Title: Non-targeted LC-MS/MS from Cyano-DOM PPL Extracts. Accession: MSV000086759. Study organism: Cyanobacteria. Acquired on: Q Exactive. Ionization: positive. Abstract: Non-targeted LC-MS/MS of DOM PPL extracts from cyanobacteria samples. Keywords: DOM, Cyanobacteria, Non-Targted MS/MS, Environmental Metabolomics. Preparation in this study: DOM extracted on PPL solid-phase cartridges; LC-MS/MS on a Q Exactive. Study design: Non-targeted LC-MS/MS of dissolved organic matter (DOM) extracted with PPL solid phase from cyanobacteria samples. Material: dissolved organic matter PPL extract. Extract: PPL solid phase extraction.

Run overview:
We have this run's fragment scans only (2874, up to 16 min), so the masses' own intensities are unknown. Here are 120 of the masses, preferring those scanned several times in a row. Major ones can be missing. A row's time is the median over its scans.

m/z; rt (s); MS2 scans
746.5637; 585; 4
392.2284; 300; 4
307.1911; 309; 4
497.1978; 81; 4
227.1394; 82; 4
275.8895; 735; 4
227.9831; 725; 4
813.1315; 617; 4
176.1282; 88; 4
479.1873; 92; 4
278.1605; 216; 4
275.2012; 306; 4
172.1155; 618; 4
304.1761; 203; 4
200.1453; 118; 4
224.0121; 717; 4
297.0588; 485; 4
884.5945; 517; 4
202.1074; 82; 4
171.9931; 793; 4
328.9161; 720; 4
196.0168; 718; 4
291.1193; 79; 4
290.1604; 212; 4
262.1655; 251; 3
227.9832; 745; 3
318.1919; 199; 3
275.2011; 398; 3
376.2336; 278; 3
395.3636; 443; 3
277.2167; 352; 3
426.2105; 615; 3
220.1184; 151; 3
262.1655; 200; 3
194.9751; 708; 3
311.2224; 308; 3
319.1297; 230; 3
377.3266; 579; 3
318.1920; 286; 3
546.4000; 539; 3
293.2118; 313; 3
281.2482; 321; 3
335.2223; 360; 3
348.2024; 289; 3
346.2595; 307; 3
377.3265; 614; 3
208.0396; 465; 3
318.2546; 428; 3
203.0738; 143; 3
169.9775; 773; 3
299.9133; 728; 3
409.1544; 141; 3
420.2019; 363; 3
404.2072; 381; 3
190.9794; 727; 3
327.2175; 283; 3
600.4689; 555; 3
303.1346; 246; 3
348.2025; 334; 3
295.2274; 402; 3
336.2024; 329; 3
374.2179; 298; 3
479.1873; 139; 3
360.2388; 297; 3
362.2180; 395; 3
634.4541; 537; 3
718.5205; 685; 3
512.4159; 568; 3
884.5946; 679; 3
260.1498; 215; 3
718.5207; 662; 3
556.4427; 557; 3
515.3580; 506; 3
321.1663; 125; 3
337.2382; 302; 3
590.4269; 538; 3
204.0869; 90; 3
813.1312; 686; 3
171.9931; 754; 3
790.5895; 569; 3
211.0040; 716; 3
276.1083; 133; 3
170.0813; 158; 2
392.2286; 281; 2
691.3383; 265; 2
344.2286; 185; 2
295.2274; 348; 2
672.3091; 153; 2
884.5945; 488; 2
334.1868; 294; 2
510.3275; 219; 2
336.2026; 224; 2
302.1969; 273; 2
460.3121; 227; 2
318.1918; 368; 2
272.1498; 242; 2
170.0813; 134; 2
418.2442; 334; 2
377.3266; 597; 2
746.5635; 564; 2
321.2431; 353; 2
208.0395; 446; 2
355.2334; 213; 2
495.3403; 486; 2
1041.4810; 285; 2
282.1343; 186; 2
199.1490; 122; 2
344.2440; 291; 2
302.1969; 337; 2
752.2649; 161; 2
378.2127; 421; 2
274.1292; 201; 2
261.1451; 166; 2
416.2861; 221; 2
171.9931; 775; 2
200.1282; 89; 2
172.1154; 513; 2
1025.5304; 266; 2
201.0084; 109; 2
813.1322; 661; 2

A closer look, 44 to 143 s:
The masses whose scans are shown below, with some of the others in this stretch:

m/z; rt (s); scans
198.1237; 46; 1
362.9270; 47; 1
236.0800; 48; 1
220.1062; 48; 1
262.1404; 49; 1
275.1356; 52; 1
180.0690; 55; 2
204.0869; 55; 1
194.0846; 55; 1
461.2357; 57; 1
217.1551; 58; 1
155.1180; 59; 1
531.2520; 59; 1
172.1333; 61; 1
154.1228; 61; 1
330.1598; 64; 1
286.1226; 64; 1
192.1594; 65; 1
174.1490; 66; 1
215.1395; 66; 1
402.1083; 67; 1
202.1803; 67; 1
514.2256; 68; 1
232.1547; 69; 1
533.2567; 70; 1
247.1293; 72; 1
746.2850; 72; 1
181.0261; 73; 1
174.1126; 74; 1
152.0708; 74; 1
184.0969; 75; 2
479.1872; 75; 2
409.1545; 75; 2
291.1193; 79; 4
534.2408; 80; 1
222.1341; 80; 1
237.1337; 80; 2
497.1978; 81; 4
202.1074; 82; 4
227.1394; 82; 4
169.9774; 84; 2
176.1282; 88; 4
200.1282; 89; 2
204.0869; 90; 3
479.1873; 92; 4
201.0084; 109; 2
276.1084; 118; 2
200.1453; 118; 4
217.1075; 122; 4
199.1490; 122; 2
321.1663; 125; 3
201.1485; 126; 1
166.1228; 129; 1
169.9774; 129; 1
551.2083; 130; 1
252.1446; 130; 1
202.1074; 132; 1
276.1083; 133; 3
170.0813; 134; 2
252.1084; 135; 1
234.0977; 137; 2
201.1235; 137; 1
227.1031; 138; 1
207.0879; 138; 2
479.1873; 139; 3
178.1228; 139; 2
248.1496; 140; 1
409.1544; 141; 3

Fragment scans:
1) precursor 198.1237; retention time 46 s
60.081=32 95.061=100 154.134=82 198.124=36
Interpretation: Likely Hercynine, C[N+](C)(C)C(Cc1cnc[nH]1)C(=O)[O-] (C9H15N3O2, [M+H]+). Class: Carboxylic acids and derivatives.
Peaks:
198.124 = precursor
154.134 = C8H16N3+ loss of CO2
95.061 = C5H7N2+ loss of C4H9NO2
60.081 = C3H10N+ protonated trimethylamine
Possible structures for C9H15N3O2 [M+H]+ (probability):
Hercynine, C[N+](C)(C)C(Cc1cnc[nH]1)C(=O)[O-], p=71%
not listed, p=29%

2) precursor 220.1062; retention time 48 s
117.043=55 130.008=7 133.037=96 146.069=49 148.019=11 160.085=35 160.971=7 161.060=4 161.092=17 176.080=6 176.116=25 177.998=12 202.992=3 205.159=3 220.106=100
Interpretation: Appears at about the same time as scan 1, and the two masses fit one molecule, C9H15N3O2, as [M+H]+ there and [M+Na]+ here. The ion is then C9H15N3NaO2+.
Peaks:
220.106 = precursor
176.116 = C8H15N3Na+ loss of CO2
176.080 = C7H11N3NaO+ loss of C2H4O
160.085 = C7H11N3Na+ loss of C2H4O2
146.069 = C6H9N3Na+ loss of C3H6O2
133.037 = C5H6N2NaO+ loss of C4H9NO
117.043 = C5H6N2Na+ loss of C4H9NO2
Possible structures for C9H15N3O2 [M+Na]+ (probability):
Hercynine, C[N+](C)(C)C(Cc1cnc[nH]1)C(=O)[O-], p=35%
2-[ethyl(methyl)amino]-3-(1H-imidazol-5-yl)propanoic acid, CCN(C)C(Cc1cnc[nH]1)C(=O)O, p=10%
not listed, p=55%

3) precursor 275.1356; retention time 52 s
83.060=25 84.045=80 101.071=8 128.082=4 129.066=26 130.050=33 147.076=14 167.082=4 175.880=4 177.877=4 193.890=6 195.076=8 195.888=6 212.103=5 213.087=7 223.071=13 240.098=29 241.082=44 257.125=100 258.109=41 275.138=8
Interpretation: Ion C10H19N4O5+, likely [M+H]+ of C10H18N4O5; structure open.
Peaks:
275.138 = precursor
258.109 = C10H16N3O5+ loss of NH3
257.125 = C10H17N4O4+ loss of H2O
240.098 = C10H14N3O4+ loss of H2O + NH3
213.087 = C9H13N2O4+ loss of CH6N2O
212.103 = C9H14N3O3+ loss of CH5NO2
195.076 = C9H11N2O3+
167.082 = C8H11N2O2+ loss of C2H8N2O3
147.076 = C5H11N2O3+ loss of C5H8N2O2
130.050 = C5H8NO3+ loss of C5H11N3O2
129.066 = C5H9N2O2+ loss of C5H10N2O3
101.071 = C4H9N2O+ loss of C6H10N2O4
84.045 = C4H6NO+ loss of C6H13N3O4
83.060 = C4H7N2+ loss of C6H12N2O5
Possible structures for C10H18N4O5 [M+H]+ (probability):
H-Gln-Gln-OH, NC(=O)CCC(N)C(=O)NC(CCC(N)=O)C(=O)O, p=17%
Glutaminyl-Gamma-glutamate, NC(=O)CCC(N)C(=O)NC(=O)CCC(N)C(=O)O, p=3%
not listed, p=80%

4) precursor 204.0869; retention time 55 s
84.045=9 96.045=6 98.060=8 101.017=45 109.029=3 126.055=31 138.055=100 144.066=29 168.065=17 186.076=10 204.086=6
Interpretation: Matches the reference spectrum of N-acetylglucosamine. Formula C8H15NO6, ion [M+H-H2O]+, structure CC(O)=NC1C(O)OC(CO)C(O)C1O. Could also be N-Acetyl-D-Mannosamine (CC(=O)NC(C=O)C(O)C(O)C(O)CO).
Peaks:
204.086 = precursor
186.076 = C8H12NO4+ loss of H2O
168.065 = C8H10NO3+ loss of 2 H2O
144.066 = C6H10NO3+ loss of C2H4O2
138.055 = C7H8NO2+
126.055 = C6H8NO2+ loss of C2H6O3
109.029 = C6H5O2+
98.060 = C5H8NO+ loss of C3H6O4
96.045 = C5H6NO+ loss of C3H8O4
84.045 = C4H6NO+ loss of C4H8O4

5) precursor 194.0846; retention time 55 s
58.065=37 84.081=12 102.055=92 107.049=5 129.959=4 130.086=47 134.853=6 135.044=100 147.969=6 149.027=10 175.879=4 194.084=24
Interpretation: Ion C7H16NO3S+, likely [M+H]+ of C7H15NO3S; structure open. Class: Carboxylic acids and derivatives.
Peaks:
194.084 = precursor
149.027 = C5H9O3S+ loss of C2H7N
130.086 = C6H12NO2+ loss of CH4OS
107.049 = C7H7O+
102.055 = C4H8NO2+ loss of C3H8OS
84.081 = C5H10N+ loss of C2H6O3S
58.065 = C3H8N+ loss of C4H8O3S
Possible structures for C7H15NO3S [M+H]+ (probability):
CCNC(CCS(C)=O)C(=O)O (in silico), p=19%
not listed, p=81%

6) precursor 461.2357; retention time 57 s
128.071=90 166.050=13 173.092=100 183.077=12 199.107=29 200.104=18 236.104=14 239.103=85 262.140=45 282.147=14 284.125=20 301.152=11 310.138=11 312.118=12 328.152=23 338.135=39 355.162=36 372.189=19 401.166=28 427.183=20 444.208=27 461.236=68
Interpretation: Level 3: related to the [M+H]+ ion of None-Aqm(NH2)A, CC(N)C(=O)NC(CCC(=O)NC(CCCC(N)C(N)=O)C(=O)NC(C)C(=O)O)C(N)=O, with +O -HN (+0.9840 Da). Ion C18H33N6O8+, neutral C18H32N6O8. The link is tentative.
Peaks:
461.236 = precursor
401.166 = C16H25N4O8+ loss of C2H8N2
355.162 = C15H23N4O6+ loss of C3H10N2O2
338.135 = C15H20N3O6+
312.118 = C13H18N3O6+ loss of C5H15N3O2
284.125 = C12H18N3O5+ loss of C6H15N3O3
262.140 = C10H20N3O5+ loss of C8H13N3O3
239.103 = C11H15N2O4+
236.104 = C11H14N3O3+
200.104 = C8H14N3O3+
199.107 = C9H15N2O3+
183.077 = C8H11N2O3+
173.092 = C7H13N2O3+
166.050 = C8H8NO3+
128.071 = C6H10NO2+

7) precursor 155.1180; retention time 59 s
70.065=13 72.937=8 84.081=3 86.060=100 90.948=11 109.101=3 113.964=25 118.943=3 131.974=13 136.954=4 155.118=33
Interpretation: Composition C8H15N2O+; not identified further.
Peaks:
155.118 = precursor
86.060 = C4H8NO+ loss of C4H7N
70.065 = C4H8N+ loss of C4H7NO

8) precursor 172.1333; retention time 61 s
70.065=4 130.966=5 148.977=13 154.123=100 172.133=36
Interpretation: Ion C9H18NO2+, likely [M+H]+ of C9H17NO2; structure open.
Peaks:
172.133 = precursor
154.123 = C9H16NO+ loss of H2O

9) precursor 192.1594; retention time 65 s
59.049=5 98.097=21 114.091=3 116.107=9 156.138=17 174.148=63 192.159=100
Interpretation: C9H21NO3, seen as [M+H]+. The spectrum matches Triisopropanolamine, CC(O)CN(CC(C)O)CC(C)O (MSI level 2).
Peaks:
192.159 = precursor
174.148 = C9H20NO2+ loss of H2O
156.138 = C9H18NO+ loss of 2 H2O
116.107 = C6H14NO+ loss of C3H8O2
114.091 = C6H12NO+
98.097 = C6H12N+
59.049 = C3H7O+ loss of C6H15NO2

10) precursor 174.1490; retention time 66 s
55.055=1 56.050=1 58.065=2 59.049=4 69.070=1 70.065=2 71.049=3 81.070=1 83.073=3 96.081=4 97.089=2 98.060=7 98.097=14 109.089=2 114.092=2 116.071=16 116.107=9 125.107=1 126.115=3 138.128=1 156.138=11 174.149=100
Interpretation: Comes out with scan 9, and together they fit one molecule, C9H21NO3, as [M+H]+ there and [M+H-H2O]+ here. That would make the ion C9H20NO2+.
Peaks:
174.149 = precursor
156.138 = C9H18NO+ loss of H2O
138.128 = C9H16N+ loss of 2 H2O
116.107 = C6H14NO+ loss of C3H6O
116.071 = C5H10NO2+ loss of C4H10
114.092 = C6H12NO+ loss of C3H8O
98.097 = C6H12N+ loss of C3H8O2
96.081 = C6H10N+
81.070 = C6H9+
71.049 = C4H7O+ loss of C5H13NO
70.065 = C4H8N+ loss of C5H12O2
69.070 = C5H9+ loss of C4H11NO2
59.049 = C3H7O+ loss of C6H13NO
58.065 = C3H8N+ loss of C6H12O2
56.050 = C3H6N+ loss of C6H14O2
55.055 = C4H7+ loss of C5H13NO2

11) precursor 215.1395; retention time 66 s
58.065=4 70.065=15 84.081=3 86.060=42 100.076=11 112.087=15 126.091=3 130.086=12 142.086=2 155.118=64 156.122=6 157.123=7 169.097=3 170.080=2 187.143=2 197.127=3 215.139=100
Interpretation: Ion C10H19N2O3+, likely [M+H]+ of C10H18N2O3; structure open.
Peaks:
215.139 = precursor
169.097 = C8H13N2O2+ loss of C2H6O
157.123 = C9H17O2+ loss of CH2N2O
155.118 = C8H15N2O+ loss of C2H4O2
130.086 = C6H12NO2+ loss of C4H7NO
126.091 = C7H12NO+ loss of C3H7NO2
100.076 = C5H10NO+ loss of C5H9NO2
86.060 = C4H8NO+ loss of C6H11NO2
84.081 = C5H10N+ loss of C5H9NO3
70.065 = C4H8N+ loss of C6H11NO3
58.065 = C3H8N+ loss of C7H11NO3
Possible structures for C10H18N2O3 [M+H]+ (probability):
H-Pro-Val-OH, CC(C)C(NC(=O)C1CCCN1)C(=O)O, p=13%
not listed, p=87%

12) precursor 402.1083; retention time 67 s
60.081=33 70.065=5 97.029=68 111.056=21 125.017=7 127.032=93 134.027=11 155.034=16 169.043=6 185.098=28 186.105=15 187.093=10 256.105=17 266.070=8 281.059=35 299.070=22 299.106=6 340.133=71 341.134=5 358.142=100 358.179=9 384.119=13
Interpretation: Small ions: 111.056 C5H7N2O+, 97.029 C5H5O2+, 60.081 C3H10N+.

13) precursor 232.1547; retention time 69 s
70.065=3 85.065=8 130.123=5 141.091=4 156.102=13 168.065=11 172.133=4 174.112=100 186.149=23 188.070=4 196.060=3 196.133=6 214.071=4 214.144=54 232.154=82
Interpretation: Composition C11H22NO4+; not identified further.
Peaks:
232.154 = precursor
214.144 = C11H20NO3+ loss of H2O
196.133 = C11H18NO2+ loss of 2 H2O
186.149 = C10H20NO2+ loss of CH2O2
174.112 = C8H16NO3+ loss of C3H6O
156.102 = C8H14NO2+ loss of C3H8O2
141.091 = C8H13O2+ loss of C3H9NO2
130.123 = C7H16NO+ loss of C4H6O3
85.065 = C5H9O+ loss of C6H13NO3

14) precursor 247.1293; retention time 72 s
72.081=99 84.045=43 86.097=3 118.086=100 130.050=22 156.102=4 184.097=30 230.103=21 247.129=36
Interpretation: Likely gamma-glutamylvaline, CC(C)C(NC(=O)CCC(N)C(=O)O)C(=O)O (C10H18N2O5, [M+H]+).
Peaks:
247.129 = precursor
230.103 = C10H16NO5+ loss of NH3
184.097 = C9H14NO3+ loss of CH5NO2
156.102 = C8H14NO2+ loss of C2H5NO3
130.050 = C5H8NO3+ (piece *C(=O)CCC(N)C(=O)O)
118.086 = C5H12NO2+ (piece *NC(C(=O)O)C(C)C)
84.045 = C4H6NO+ loss of C6H13NO4
72.081 = C4H10N+ valine immonium
Possible structures for C10H18N2O5 [M+H]+ (probability):
gamma-glutamylvaline, CC(C)C(NC(=O)CCC(N)C(=O)O)C(=O)O, p=71%
2-amino-5-[[(1S)-1-carboxybutyl]amino]-5-oxopentanoic acid, CCCC(NC(=O)CCC(N)C(=O)O)C(=O)O, p=4%
not listed, p=25%

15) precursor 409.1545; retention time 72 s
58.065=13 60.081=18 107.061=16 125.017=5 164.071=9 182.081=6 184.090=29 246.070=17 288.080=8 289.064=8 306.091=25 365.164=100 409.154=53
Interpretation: Losses from the precursor: CO2 to 365.164. Small ions: 107.061 C6H7N2+, 60.081 C3H10N+, 58.065 C3H8N+. Ranked ion formulas (unconfirmed): C18H25N4O5S+ 0.49.

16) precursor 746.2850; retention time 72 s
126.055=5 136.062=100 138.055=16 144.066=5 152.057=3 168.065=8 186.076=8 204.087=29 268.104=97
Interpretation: Small ions: 138.055 C7H8NO2+, 136.062 C5H6N5+, 126.055 C6H8NO2+.

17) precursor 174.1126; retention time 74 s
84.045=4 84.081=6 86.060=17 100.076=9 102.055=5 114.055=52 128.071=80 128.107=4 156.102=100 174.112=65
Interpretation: Ion C8H16NO3+, likely [M+H]+ of C8H15NO3; structure open.
Peaks:
174.112 = precursor
156.102 = C8H14NO2+ loss of H2O
128.107 = C7H14NO+ loss of CH2O2
128.071 = C6H10NO2+ loss of C2H6O
114.055 = C5H8NO2+ loss of C3H8O
102.055 = C4H8NO2+ loss of C4H8O
100.076 = C5H10NO+ loss of C3H6O2
86.060 = C4H8NO+ loss of C4H8O2
84.081 = C5H10N+ loss of C3H6O3
84.045 = C4H6NO+ loss of C4H10O2

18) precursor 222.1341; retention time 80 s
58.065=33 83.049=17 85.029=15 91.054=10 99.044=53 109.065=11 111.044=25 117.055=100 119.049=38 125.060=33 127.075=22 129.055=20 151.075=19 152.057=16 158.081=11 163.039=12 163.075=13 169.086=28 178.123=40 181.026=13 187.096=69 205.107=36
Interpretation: Composition C9H20NO5+; not identified further.
Peaks:
205.107 = C9H17O5+ loss of NH3
187.096 = C9H15O4+ loss of H2O + NH3
169.086 = C9H13O3+ loss of 2 H2O + NH3
158.081 = C7H12NO3+
151.075 = C9H11O2+
129.055 = C6H9O3+
127.075 = C7H11O2+
125.060 = C7H9O2+
119.049 = C8H7O+
117.055 = C5H9O3+ loss of C4H11NO2
111.044 = C6H7O2+
109.065 = C7H9O+
99.044 = C5H7O2+
91.054 = C7H7+
85.029 = C4H5O2+
83.049 = C5H7O+

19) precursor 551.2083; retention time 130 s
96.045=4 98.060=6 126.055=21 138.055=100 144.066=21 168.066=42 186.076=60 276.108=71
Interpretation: Composition C22H35N2O14+; not identified further.
Peaks:
276.108 = C11H18NO7+
186.076 = C8H12NO4+
168.066 = C8H10NO3+
144.066 = C6H10NO3+
138.055 = C7H8NO2+
126.055 = C6H8NO2+
98.060 = C5H8NO+
96.045 = C5H6NO+

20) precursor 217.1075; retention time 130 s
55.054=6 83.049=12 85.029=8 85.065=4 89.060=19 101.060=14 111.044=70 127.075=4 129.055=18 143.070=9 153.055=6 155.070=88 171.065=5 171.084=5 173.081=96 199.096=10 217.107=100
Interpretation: Composition C10H17O5+; not identified further.
Peaks:
217.107 = precursor
199.096 = C10H15O4+ loss of H2O
173.081 = C8H13O4+ loss of C2H4O
171.065 = C8H11O4+ loss of C2H6O
155.070 = C8H11O3+ loss of C2H6O2
153.055 = C8H9O3+
143.070 = C7H11O3+ loss of C3H6O2
129.055 = C6H9O3+ loss of C4H8O2
111.044 = C6H7O2+ loss of C4H10O3
101.060 = C5H9O2+ loss of C5H8O3
89.060 = C4H9O2+ loss of C6H8O3
85.065 = C5H9O+ loss of C5H8O4
85.029 = C4H5O2+ loss of C6H12O3
83.049 = C5H7O+ loss of C5H10O4
55.054 = C4H7+ loss of C6H10O5

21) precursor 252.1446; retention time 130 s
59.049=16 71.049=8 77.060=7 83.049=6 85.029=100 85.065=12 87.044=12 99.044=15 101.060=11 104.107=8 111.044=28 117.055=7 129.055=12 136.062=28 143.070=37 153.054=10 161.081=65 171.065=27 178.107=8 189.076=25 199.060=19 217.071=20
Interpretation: Ion C10H22NO6+, likely [M+NH4]+ of C10H18O6; structure open.
Peaks:
189.076 = C8H13O5+
178.107 = C7H16NO4+ loss of C3H6O2
171.065 = C8H11O4+
161.081 = C7H13O4+ loss of C3H9NO2
153.054 = C8H9O3+
143.070 = C7H11O3+
129.055 = C6H9O3+
117.055 = C5H9O3+ loss of C5H13NO3
111.044 = C6H7O2+
101.060 = C5H9O2+ loss of C5H13NO4
99.044 = C5H7O2+
87.044 = C4H7O2+ loss of C6H15NO4
85.065 = C5H9O+ loss of C5H13NO5
85.029 = C4H5O2+
83.049 = C5H7O+
77.060 = C3H9O2+ loss of C7H13NO4
71.049 = C4H7O+ loss of C6H15NO5
59.049 = C3H7O+ loss of C7H15NO5

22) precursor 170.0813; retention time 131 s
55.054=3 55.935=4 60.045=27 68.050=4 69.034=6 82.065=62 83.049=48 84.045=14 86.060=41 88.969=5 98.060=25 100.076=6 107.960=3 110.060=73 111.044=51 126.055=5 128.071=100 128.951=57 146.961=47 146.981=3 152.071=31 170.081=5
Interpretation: Composition C8H12NO3+; not identified further.
Peaks:
170.081 = precursor
152.071 = C8H10NO2+ loss of H2O
128.071 = C6H10NO2+ loss of C2H2O
126.055 = C6H8NO2+ loss of C2H4O
111.044 = C6H7O2+ loss of C2H5NO
110.060 = C6H8NO+ loss of C2H4O2
100.076 = C5H10NO+ loss of C3H2O2
98.060 = C5H8NO+ loss of C3H4O2
86.060 = C4H8NO+ loss of C4H4O2
84.045 = C4H6NO+ loss of C4H6O2
83.049 = C5H7O+ loss of C3H5NO2
82.065 = C5H8N+ loss of C3H4O3
69.034 = C4H5O+ loss of C4H7NO2
60.045 = C2H6NO+ loss of C6H6O2

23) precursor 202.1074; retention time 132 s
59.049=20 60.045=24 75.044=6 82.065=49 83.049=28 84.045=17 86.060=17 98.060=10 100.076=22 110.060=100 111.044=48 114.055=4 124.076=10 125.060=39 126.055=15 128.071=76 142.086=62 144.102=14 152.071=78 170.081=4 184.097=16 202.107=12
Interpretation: Composition C9H16NO4+; not identified further.
Peaks:
202.107 = precursor
184.097 = C9H14NO3+ loss of H2O
170.081 = C8H12NO3+ loss of CH4O
152.071 = C8H10NO2+
144.102 = C7H14NO2+ loss of C2H2O2
142.086 = C7H12NO2+ loss of C2H4O2
128.071 = C6H10NO2+ loss of C3H6O2
126.055 = C6H8NO2+ loss of C3H8O2
125.060 = C7H9O2+ loss of C2H7NO2
124.076 = C7H10NO+ loss of C2H6O3
111.044 = C6H7O2+ loss of C3H9NO2
110.060 = C6H8NO+ loss of C3H8O3
100.076 = C5H10NO+ loss of C4H6O3
98.060 = C5H8NO+ loss of C4H8O3
86.060 = C4H8NO+ loss of C5H8O3
84.045 = C4H6NO+ loss of C5H10O3
83.049 = C5H7O+ loss of C4H9NO3
82.065 = C5H8N+ loss of C4H8O4
75.044 = C3H7O2+ loss of C6H9NO2
60.045 = C2H6NO+ loss of C7H10O3
59.049 = C3H7O+ loss of C6H9NO3

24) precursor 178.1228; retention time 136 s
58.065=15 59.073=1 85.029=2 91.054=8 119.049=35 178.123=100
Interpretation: Composition C11H16NO+; not identified further.
Peaks:
178.123 = precursor
119.049 = C8H7O+ loss of C3H9N
91.054 = C7H7+ loss of C4H9NO
58.065 = C3H8N+ loss of C8H8O

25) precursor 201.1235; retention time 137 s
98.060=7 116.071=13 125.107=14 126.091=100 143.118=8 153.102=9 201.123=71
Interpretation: Ion C9H17N2O3+, likely [M+H]+ of C9H16N2O3; structure open.
Peaks:
201.123 = precursor
153.102 = C8H13N2O+ loss of CH4O2
143.118 = C7H15N2O+ loss of C2H2O2
126.091 = C7H12NO+ loss of C2H5NO2
125.107 = C7H13N2+ loss of C2H4O3
116.071 = C5H10NO2+ loss of C4H7NO
98.060 = C5H8NO+ loss of C4H9NO2
Possible structures for C9H16N2O3 [M+H]+ (probability):
O=C(CO)NCCCN1CCCC1=O (in silico), p=20%
not listed, p=80%

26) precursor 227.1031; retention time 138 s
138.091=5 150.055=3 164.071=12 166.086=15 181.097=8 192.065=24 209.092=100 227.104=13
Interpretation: Ion C10H15N2O4+, likely [M+H]+ of C10H14N2O4; structure open.
Peaks:
227.104 = precursor
209.092 = C10H13N2O3+ loss of H2O
192.065 = C10H10NO3+ loss of H2O + NH3
181.097 = C9H13N2O2+ loss of CH2O2
166.086 = C9H12NO2+ loss of CH3NO2
164.071 = C9H10NO2+ loss of CH5NO2
138.091 = C8H12NO+ loss of C2H3NO3

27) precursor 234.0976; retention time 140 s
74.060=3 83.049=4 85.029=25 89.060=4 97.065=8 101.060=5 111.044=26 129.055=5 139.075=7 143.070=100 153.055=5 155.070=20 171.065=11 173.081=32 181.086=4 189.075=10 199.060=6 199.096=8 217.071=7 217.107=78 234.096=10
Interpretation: Composition C9H16NO6+; not identified further.
Peaks:
234.096 = precursor
217.071 = C9H13O6+ loss of NH3
199.060 = C9H11O5+ loss of H2O + NH3
189.075 = C8H13O5+ loss of CH3NO
173.081 = C8H13O4+ loss of CH3NO2
171.065 = C8H11O4+ loss of CH5NO2
155.070 = C8H11O3+ loss of CH5NO3
153.055 = C8H9O3+
143.070 = C7H11O3+ loss of C2H5NO3
139.075 = C8H11O2+ loss of CH5NO4
129.055 = C6H9O3+ loss of C3H7NO3
111.044 = C6H7O2+ loss of C3H9NO4
101.060 = C5H9O2+ loss of C4H7NO4
97.065 = C6H9O+ loss of C3H7NO5
89.060 = C4H9O2+ loss of C5H7NO4
85.029 = C4H5O2+ loss of C5H11NO4

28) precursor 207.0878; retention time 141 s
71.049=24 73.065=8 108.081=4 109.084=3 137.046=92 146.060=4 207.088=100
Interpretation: Ion C9H11N4O2+, likely [M+H]+ of C9H10N4O2; structure open.
Peaks:
207.088 = precursor
137.046 = C5H5N4O+ loss of C4H6O
71.049 = C4H7O+ loss of C5H4N4O
Possible structures for C9H10N4O2 [M+H]+ (probability):
CC(=O)CCn1cnc2c(=O)[nH]cnc21 (in silico), p=13%
CC(=O)CCn1cnc2nc[nH]c(=O)c21 (in silico), p=7%
9-(oxolan-2-yl)-1H-purin-6-one, O=c1[nH]cnc2c1ncn2C1CCCO1, p=4%
not listed, p=76%

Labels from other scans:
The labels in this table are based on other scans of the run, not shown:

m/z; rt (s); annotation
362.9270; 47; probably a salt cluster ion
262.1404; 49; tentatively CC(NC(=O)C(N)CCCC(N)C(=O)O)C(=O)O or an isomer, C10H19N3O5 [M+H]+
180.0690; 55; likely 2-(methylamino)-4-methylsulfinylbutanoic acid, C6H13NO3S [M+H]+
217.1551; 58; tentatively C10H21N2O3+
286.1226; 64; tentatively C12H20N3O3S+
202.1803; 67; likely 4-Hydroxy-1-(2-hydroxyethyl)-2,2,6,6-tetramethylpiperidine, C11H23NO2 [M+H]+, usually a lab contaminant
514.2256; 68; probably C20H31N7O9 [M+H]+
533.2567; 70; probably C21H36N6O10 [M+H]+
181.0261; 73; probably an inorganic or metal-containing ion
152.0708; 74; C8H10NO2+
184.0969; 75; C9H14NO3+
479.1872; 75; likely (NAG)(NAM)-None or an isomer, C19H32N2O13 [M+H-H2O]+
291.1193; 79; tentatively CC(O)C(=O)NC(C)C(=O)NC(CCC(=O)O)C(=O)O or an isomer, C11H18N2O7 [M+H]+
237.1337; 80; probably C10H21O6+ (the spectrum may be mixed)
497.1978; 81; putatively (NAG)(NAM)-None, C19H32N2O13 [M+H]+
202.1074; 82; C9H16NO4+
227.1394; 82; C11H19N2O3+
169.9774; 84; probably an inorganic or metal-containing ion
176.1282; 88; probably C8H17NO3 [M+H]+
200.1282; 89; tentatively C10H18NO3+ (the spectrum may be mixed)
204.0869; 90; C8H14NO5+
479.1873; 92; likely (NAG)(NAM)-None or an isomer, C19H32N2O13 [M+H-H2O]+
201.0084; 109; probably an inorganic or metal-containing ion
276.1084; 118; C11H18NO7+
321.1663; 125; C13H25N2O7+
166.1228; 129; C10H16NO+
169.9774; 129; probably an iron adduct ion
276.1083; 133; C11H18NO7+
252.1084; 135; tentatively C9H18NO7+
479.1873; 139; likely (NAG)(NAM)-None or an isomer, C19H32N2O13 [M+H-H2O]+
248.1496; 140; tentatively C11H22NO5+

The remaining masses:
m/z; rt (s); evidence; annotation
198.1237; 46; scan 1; likely Hercynine, C9H15N3O2 [M+H]+
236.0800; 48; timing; probably [M+K]+ of the molecule that gives 198.1237 (likely Hercynine)
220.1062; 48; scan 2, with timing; probably [M+Na]+ of the molecule that gives 198.1237 (likely Hercynine)
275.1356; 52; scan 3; probably C10H18N4O5 [M+H]+
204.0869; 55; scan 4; putatively N-acetylglucosamine or an isomer, C8H15NO6 [M+H-H2O]+
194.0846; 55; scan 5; probably C7H15NO3S [M+H]+
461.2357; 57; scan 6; probably C18H32N6O8 [M+H]+
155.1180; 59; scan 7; C8H15N2O+
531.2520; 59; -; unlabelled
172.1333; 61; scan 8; probably C9H17NO2 [M+H]+
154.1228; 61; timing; probably [M+H-H2O]+ of the molecule that gives 172.1333 (C9H17NO2)
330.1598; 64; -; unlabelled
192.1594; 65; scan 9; putatively Triisopropanolamine, C9H21NO3 [M+H]+, usually a lab contaminant
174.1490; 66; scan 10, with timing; probably [M+H-H2O]+ of the molecule that gives 192.1594 (putatively Triisopropanolamine), usually a lab contaminant
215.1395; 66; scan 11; probably C10H18N2O3 [M+H]+
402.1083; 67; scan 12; unlabelled
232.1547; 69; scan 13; C11H22NO4+
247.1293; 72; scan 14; likely gamma-glutamylvaline, C10H18N2O5 [M+H]+
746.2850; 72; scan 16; unlabelled
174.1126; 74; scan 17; probably C8H15NO3 [M+H]+
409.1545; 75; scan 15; unlabelled
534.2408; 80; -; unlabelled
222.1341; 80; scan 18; C9H20NO5+
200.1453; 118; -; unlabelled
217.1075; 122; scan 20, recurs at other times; C10H17O5+ (perhaps background, or a peak's tail)
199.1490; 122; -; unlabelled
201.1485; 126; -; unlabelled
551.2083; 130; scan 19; C22H35N2O14+
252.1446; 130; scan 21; probably C10H18O6 [M+NH4]+
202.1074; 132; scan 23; C9H16NO4+
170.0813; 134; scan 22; C8H12NO3+
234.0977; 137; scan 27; C9H16NO6+
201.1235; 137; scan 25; probably C9H16N2O3 [M+H]+
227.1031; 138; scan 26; probably C10H14N2O4 [M+H]+
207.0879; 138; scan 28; probably C9H10N4O2 [M+H]+
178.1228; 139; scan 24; C11H16NO+
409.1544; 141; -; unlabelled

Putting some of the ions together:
- At 46 s, 3 masses probably come from one molecule, likely Hercynine (C9H15N3O2): 198.1237 [M+H]+, 220.1062 [M+Na]+ and 236.0800 [M+K]+.
- At 61 s, 2 masses probably come from one molecule, C9H17NO2: 172.1333 [M+H]+ and 154.1228 [M+H-H2O]+.
- At 65 s, 2 masses probably come from one molecule, putatively Triisopropanolamine (C9H21NO3), usually a lab contaminant: 192.1594 [M+H]+ and 174.1490 [M+H-H2O]+.